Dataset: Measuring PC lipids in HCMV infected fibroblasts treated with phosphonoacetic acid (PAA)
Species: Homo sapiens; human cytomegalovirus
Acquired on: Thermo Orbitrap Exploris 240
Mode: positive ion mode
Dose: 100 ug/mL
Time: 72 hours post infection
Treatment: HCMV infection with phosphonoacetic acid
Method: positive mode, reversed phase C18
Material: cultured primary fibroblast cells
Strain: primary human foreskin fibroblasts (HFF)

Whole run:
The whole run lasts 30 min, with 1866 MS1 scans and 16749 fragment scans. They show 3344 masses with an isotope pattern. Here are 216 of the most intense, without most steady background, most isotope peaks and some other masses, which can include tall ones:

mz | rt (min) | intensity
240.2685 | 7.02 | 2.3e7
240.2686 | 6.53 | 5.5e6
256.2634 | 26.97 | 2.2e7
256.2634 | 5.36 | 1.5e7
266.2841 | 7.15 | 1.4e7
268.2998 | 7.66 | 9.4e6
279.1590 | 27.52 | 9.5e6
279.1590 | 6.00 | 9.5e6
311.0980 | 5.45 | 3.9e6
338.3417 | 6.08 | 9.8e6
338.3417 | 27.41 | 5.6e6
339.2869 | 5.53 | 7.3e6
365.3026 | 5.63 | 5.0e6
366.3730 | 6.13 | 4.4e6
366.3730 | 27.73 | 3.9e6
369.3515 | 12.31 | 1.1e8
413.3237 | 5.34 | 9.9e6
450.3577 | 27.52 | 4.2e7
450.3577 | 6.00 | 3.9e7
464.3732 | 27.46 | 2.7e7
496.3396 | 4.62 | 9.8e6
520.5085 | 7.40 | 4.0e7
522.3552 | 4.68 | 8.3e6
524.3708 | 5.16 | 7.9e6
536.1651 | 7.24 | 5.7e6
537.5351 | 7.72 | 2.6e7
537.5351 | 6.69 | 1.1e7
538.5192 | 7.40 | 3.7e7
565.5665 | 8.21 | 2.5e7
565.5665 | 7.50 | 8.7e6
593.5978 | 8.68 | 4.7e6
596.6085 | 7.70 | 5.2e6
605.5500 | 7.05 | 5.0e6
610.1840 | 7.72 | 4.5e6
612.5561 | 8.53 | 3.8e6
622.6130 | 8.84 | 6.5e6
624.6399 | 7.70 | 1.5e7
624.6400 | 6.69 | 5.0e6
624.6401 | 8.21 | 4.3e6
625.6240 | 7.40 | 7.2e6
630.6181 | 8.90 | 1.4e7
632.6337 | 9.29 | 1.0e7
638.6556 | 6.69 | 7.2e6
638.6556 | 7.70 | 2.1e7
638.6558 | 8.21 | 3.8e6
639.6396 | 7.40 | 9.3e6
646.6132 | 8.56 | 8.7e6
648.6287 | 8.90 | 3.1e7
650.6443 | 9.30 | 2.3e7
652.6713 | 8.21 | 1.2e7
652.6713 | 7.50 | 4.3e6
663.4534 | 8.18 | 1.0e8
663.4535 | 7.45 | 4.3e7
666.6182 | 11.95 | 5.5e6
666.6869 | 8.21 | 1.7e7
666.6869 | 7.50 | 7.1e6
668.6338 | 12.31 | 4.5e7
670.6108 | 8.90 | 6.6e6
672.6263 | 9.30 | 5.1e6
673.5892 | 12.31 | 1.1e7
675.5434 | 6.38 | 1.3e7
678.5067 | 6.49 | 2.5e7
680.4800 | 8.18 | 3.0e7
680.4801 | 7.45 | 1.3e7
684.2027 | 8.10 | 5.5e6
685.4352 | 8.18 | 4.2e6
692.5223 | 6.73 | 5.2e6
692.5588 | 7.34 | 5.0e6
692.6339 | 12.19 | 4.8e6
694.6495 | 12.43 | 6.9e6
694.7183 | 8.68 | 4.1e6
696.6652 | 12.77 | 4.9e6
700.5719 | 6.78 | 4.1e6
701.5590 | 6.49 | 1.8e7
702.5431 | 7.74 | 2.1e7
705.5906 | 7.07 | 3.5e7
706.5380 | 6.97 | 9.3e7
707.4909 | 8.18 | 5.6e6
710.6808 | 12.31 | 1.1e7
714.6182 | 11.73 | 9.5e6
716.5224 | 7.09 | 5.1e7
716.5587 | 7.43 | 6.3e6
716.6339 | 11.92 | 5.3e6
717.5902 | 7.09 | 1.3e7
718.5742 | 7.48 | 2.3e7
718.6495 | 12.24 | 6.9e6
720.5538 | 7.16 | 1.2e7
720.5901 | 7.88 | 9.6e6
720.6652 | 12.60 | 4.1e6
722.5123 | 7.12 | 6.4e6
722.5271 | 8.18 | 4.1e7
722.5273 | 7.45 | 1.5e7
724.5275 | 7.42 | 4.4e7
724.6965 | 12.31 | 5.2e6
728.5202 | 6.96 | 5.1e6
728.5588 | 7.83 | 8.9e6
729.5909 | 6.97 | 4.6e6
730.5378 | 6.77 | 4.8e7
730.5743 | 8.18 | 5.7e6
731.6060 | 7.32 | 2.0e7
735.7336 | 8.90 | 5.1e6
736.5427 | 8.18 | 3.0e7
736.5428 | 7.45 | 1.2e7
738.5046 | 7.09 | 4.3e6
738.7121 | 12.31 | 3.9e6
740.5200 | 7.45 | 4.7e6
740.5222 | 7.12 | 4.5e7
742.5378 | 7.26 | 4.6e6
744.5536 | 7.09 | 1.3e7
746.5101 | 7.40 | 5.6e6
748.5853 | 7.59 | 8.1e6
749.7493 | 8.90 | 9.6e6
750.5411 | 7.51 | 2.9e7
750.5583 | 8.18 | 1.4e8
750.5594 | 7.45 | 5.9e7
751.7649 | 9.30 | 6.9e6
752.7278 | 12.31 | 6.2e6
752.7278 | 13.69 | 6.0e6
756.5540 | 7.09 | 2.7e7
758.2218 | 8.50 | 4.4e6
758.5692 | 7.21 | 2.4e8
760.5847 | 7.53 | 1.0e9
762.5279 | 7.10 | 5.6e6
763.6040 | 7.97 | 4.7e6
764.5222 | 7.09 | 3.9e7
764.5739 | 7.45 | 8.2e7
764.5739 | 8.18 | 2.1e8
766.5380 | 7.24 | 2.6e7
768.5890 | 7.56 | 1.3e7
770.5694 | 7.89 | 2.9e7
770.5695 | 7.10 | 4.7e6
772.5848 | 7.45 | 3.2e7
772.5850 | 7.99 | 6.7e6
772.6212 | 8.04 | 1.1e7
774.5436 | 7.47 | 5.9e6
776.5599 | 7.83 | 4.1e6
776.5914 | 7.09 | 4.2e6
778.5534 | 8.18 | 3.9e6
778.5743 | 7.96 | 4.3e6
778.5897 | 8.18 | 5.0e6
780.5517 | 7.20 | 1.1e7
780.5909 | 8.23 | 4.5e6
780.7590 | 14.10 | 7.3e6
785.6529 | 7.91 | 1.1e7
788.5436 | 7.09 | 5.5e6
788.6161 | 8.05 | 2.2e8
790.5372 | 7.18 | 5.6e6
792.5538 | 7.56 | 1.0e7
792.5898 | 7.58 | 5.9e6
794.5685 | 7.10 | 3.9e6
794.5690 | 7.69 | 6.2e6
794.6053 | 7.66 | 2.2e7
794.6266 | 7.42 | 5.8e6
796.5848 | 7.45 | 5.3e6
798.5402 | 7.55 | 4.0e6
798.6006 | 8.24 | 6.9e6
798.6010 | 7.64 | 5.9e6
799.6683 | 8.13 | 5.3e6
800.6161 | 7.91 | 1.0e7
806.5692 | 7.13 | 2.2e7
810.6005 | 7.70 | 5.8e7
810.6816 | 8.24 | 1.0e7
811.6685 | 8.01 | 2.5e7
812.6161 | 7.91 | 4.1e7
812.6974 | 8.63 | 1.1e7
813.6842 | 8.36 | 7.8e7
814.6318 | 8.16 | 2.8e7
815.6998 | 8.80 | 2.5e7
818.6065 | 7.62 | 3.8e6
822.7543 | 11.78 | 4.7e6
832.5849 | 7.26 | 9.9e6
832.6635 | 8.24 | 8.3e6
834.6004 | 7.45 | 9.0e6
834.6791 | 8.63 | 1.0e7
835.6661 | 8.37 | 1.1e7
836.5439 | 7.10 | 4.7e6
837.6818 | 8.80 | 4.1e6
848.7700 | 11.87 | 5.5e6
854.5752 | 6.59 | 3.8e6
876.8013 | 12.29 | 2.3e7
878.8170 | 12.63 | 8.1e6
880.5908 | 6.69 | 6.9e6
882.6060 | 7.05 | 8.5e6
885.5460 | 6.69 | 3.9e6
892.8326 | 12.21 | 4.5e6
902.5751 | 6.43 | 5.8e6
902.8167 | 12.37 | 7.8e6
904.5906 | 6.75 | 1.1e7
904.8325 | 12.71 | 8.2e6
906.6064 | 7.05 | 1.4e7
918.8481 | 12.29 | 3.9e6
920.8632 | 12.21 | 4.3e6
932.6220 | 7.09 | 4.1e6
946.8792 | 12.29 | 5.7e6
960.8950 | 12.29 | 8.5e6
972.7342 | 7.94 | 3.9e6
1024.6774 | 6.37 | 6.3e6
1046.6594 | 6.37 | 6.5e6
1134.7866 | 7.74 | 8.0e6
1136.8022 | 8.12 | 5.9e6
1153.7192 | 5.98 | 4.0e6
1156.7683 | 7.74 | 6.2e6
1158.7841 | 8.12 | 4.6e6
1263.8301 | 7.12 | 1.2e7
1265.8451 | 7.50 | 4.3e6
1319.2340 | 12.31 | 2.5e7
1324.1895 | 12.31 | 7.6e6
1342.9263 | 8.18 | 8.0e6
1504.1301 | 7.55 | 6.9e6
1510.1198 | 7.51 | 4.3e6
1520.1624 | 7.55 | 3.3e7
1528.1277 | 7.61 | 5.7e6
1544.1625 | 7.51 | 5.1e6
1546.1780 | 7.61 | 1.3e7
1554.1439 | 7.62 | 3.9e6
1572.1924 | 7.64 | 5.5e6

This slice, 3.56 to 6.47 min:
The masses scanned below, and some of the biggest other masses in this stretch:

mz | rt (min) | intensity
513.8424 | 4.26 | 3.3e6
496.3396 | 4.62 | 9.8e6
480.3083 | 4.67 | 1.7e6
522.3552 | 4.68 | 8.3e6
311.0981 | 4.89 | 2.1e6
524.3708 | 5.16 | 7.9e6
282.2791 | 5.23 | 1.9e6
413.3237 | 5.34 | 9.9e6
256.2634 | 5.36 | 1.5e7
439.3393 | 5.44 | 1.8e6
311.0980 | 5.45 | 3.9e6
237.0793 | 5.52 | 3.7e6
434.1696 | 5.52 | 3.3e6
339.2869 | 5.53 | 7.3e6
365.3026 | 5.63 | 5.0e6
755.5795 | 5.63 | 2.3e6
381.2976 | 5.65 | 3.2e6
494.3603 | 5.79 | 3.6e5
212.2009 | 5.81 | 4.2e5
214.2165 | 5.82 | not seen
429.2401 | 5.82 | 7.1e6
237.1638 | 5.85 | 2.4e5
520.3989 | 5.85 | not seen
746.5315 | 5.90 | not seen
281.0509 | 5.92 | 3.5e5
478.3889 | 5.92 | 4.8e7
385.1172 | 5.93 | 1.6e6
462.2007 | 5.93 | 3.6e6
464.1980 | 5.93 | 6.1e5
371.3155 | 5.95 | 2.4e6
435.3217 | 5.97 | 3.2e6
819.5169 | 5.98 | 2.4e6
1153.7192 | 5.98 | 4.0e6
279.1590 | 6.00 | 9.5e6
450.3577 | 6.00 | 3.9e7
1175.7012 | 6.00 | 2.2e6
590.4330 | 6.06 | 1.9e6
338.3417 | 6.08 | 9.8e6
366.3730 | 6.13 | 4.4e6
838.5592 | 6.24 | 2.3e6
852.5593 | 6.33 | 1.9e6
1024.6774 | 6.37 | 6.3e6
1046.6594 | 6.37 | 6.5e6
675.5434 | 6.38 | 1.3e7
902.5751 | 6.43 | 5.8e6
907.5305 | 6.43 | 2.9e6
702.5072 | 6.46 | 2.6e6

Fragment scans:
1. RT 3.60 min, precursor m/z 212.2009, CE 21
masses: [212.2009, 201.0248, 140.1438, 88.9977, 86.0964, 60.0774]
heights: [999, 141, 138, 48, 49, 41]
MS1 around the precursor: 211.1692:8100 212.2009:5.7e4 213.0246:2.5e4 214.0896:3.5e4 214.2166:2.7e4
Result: Likely formula C13H25NO ([M+H]+, ion C13H26NO+).

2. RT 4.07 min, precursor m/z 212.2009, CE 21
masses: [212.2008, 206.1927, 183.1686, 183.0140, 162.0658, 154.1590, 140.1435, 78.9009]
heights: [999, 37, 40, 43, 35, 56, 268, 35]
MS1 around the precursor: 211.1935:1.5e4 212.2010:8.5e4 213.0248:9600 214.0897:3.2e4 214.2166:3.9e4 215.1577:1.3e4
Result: Ion formula probably C13H26NO+.
Fragment ions:
  212.2008 C13H26NO+ precursor
  154.1590 C10H20N+ loss of C3H6O
  140.1435 C9H18N+ loss of C4H8O

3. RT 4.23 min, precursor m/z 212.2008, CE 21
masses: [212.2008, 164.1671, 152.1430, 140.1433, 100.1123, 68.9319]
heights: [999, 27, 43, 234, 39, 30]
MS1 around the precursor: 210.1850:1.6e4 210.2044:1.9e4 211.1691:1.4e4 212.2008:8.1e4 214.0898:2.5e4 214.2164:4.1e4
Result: Likely formula C13H25NO ([M+H]+, ion C13H26NO+).
Fragment ions:
  212.2008 C13H26NO+ precursor
  152.1430 C10H18N+ loss of C3H8O
  140.1433 C9H18N+ loss of C4H8O
  100.1123 C6H14N+ loss of C7H12O

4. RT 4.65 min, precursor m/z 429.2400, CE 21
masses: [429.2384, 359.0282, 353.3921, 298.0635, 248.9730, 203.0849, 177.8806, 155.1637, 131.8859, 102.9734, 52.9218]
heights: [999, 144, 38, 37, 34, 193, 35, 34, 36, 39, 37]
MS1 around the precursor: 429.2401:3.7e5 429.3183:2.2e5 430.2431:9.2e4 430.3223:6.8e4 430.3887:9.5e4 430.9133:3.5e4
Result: Likely siloxane background ion. A better scan would help confirm this.

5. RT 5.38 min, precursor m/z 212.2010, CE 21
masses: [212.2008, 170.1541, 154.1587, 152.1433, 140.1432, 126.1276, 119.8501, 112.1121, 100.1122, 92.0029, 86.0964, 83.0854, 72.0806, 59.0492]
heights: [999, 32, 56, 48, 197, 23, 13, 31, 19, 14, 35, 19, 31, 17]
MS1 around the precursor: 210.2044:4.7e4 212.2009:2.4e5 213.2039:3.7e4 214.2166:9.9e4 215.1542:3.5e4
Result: The ion is C13H26NO+.
Fragment ions:
  212.2008 C13H26NO+ precursor
  170.1541 C10H20NO+ loss of C3H6
  154.1587 C10H20N+ loss of C3H6O
  152.1433 C10H18N+ loss of C3H8O
  140.1432 C9H18N+ loss of C4H8O
  126.1276 C8H16N+ loss of C5H10O
  112.1121 C7H14N+ loss of C6H12O
  100.1122 C6H14N+ loss of C7H12O
  86.0964 C5H12N+ loss of C8H14O
  83.0854 C6H11+ loss of C7H15NO
  72.0806 C4H10N+ loss of C9H16O
  59.0492 C3H7O+ loss of C10H19N

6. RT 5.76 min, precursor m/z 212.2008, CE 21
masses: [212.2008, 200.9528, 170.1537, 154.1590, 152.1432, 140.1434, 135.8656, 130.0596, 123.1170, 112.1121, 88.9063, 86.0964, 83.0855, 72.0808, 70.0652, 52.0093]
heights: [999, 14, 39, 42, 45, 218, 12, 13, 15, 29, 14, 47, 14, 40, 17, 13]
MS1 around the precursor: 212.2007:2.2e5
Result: The ion is C13H26NO+.
Fragment ions:
  212.2008 C13H26NO+ precursor
  170.1537 C10H20NO+ loss of C3H6
  154.1590 C10H20N+ loss of C3H6O
  152.1432 C10H18N+ loss of C3H8O
  140.1434 C9H18N+ loss of C4H8O
  123.1170 C9H15+ loss of C4H11NO
  112.1121 C7H14N+ loss of C6H12O
  86.0964 C5H12N+ loss of C8H14O
  83.0855 C6H11+ loss of C7H15NO
  72.0808 C4H10N+ loss of C9H16O
  70.0652 C4H8N+ loss of C9H18O

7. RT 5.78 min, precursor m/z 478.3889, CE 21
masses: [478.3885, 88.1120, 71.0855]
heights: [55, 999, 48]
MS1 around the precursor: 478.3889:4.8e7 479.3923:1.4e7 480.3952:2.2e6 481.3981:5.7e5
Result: Ion formula probably C29H52NO4+.
Fragment ions:
  478.3885 C29H52NO4+ precursor
  88.1120 C5H14N+
  71.0855 C5H11+

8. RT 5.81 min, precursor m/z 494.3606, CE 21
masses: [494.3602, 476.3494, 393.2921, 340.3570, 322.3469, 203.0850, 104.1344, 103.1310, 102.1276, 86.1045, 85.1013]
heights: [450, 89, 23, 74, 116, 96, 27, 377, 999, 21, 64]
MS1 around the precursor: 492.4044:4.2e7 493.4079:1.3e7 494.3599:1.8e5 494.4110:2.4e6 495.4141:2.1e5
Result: Formula: undetermined. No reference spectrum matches. The spectrum may be mixed.

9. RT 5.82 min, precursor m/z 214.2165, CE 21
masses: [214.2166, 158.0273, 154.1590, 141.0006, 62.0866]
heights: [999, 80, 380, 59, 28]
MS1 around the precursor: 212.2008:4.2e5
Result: Likely formula C13H27NO ([M+H]+, ion C13H28NO+).
Fragment ions:
  214.2166 C13H28NO+ precursor
  154.1590 C10H20N+ loss of C3H8O

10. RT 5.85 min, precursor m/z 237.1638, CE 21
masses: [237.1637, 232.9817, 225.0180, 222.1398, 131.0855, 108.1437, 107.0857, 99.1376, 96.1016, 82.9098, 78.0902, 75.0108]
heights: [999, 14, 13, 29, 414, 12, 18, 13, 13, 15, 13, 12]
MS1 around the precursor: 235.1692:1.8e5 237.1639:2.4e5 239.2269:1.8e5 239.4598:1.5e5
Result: The ion is C18H21+.
Fragment ions:
  237.1637 C18H21+ precursor
  131.0855 C10H11+ loss of C8H10
  107.0857 C8H11+ loss of C10H10
Ranked candidates:
  1,1-bis(3,5-dimethylphenyl)ethanol, Cc1cc(C)cc(C(C)(O)c2cc(C)cc(C)c2)c1 as [M+H-H2O]+, p=8%
  4-[1-(3,4-dimethylphenyl)ethenyl]-1,2-dimethylbenzene, C=C(c1ccc(C)c(C)c1)c1ccc(C)c(C)c1 as [M+H]+, p=5%
  1-[1-(3,5-dimethylphenyl)ethenyl]-3,5-dimethylbenzene, C=C(c1cc(C)cc(C)c1)c1cc(C)cc(C)c1 as [M+H]+, p=4%
  1,1-bis(2,5-dimethylphenyl)ethanol, Cc1ccc(C)c(C(C)(O)c2cc(C)ccc2C)c1 as [M+H-H2O]+, p=3%
  none of these, p=80%

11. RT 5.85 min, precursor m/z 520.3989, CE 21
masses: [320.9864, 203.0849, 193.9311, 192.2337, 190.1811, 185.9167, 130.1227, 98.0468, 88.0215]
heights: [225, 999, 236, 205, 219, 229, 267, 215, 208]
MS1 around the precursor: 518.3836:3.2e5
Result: Formula candidates: C31H54NO5+, score 0.33. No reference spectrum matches.

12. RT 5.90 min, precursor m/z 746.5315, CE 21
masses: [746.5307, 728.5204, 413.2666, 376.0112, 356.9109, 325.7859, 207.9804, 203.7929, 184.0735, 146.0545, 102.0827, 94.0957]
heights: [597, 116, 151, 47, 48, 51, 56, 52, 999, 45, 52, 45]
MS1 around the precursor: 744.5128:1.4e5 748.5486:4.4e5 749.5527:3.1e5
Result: Likely the lipid PC 32:2;O (C40H76NO9P, [M+H]+).
Fragment ions:
  746.5307 C40H77NO9P+ precursor
  728.5204 C40H75NO8P+ loss of H2O
  413.2666 C19H42O7P+
  184.0735 C5H15NO4P+

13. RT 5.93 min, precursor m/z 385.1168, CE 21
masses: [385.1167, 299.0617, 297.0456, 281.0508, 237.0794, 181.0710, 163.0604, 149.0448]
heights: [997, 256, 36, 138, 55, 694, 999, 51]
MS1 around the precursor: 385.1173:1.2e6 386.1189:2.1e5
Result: Formula: undetermined. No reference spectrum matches.

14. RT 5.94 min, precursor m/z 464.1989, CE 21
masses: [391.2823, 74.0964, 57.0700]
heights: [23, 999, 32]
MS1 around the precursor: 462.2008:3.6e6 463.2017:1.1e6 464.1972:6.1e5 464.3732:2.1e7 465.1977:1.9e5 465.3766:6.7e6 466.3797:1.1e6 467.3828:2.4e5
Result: Formula candidates: C27H31NO4P+, score 0.20. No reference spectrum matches. The spectrum may be mixed.

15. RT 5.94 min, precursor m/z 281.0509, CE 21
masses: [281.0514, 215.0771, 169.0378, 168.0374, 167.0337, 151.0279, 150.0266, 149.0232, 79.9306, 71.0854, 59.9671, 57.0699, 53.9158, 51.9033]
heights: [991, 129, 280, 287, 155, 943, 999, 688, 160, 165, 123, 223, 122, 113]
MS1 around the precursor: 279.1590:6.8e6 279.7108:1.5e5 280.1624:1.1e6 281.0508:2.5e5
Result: Formula: undetermined. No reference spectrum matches.

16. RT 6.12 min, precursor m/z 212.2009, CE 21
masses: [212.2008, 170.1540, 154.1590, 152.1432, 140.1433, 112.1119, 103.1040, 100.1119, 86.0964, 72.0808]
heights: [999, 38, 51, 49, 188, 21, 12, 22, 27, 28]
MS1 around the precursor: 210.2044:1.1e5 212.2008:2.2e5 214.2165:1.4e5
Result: The ion is C13H26NO+.
Fragment ions:
  212.2008 C13H26NO+ precursor
  170.1540 C10H20NO+ loss of C3H6
  154.1590 C10H20N+ loss of C3H6O
  152.1432 C10H18N+ loss of C3H8O
  140.1433 C9H18N+ loss of C4H8O
  112.1119 C7H14N+ loss of C6H12O
  100.1119 C6H14N+ loss of C7H12O
  86.0964 C5H12N+ loss of C8H14O
  72.0808 C4H10N+ loss of C9H16O

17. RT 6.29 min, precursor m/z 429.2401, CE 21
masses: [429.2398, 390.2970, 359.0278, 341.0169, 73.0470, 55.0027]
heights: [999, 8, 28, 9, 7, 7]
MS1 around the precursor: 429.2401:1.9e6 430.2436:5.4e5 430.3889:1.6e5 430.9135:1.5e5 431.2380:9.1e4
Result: Likely siloxane background ion. A better scan would help confirm this.

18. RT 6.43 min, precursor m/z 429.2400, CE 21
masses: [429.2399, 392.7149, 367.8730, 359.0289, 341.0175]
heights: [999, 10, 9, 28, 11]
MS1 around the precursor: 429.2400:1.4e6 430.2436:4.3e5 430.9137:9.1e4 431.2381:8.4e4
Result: Likely siloxane background ion. A better scan would help confirm this.

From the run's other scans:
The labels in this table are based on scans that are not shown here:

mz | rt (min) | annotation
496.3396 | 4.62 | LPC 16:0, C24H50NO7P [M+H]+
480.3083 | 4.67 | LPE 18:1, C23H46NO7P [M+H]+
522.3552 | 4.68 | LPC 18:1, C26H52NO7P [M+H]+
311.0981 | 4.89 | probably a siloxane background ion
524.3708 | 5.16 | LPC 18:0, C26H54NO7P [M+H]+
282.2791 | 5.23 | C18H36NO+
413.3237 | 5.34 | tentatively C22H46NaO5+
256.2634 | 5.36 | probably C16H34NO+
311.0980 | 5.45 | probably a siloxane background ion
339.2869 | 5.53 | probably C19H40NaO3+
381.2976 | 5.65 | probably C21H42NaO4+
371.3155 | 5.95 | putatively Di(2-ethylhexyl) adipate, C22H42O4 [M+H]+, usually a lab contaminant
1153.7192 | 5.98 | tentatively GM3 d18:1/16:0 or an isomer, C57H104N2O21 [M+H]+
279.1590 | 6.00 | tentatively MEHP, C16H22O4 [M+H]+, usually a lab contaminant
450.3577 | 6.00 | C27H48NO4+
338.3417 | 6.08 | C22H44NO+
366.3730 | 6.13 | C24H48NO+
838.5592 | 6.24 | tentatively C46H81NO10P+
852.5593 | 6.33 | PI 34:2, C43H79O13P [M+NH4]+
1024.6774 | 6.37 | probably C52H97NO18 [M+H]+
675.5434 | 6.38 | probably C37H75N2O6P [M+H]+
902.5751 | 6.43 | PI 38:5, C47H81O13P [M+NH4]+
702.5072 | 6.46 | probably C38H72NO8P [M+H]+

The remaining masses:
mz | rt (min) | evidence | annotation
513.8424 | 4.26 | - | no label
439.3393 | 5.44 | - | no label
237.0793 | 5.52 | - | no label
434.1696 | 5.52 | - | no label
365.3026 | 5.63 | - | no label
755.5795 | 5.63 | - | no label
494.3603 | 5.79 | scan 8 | no label
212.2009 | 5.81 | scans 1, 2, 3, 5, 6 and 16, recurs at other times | probably C13H25NO [M+H]+ (perhaps background, or a peak's tail)
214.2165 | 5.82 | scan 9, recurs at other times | probably C13H27NO [M+H]+ (not in the survey scan, so doubtful) (perhaps background, or a peak's tail)
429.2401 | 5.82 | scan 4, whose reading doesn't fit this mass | no label
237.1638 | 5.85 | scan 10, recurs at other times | C18H21+ (perhaps background, or a peak's tail)
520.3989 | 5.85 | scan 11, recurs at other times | no label (perhaps background, or a peak's tail)
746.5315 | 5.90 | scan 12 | likely PC 32:2;O, C40H76NO9P [M+H]+ (not in the survey scan, so doubtful)
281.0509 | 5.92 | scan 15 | no label
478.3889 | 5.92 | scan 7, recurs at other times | tentatively C29H52NO4+ (perhaps background, or a peak's tail)
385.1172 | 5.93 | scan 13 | no label
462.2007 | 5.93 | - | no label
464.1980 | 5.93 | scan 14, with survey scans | probably an isotope peak of 462.2007
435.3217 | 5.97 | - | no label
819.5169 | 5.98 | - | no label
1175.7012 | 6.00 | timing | probably [M+Na]+ of the molecule that gives 1153.7192 (tentatively GM3 d18:1/16:0 or an isomer)
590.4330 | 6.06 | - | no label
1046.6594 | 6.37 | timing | probably [M+Na]+ of the molecule that gives 1024.6774 (C52H97NO18)
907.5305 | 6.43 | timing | probably [M+Na]+ of the molecule that gives 902.5751 (PI 38:5)

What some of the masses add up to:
- At 5.98 min, 2 masses probably come from one molecule, tentatively GM3 d18:1/16:0 or an isomer (C57H104N2O21): 1153.7192 [M+H]+ and 1175.7012 [M+Na]+.
- At 6.37 min, 2 masses probably come from one molecule, C52H97NO18: 1024.6774 [M+H]+ and 1046.6594 [M+Na]+.
- At 6.43 min, 2 masses probably come from one molecule, PI 38:5 (C47H81O13P): 902.5751 [M+NH4]+ and 907.5305 [M+Na]+.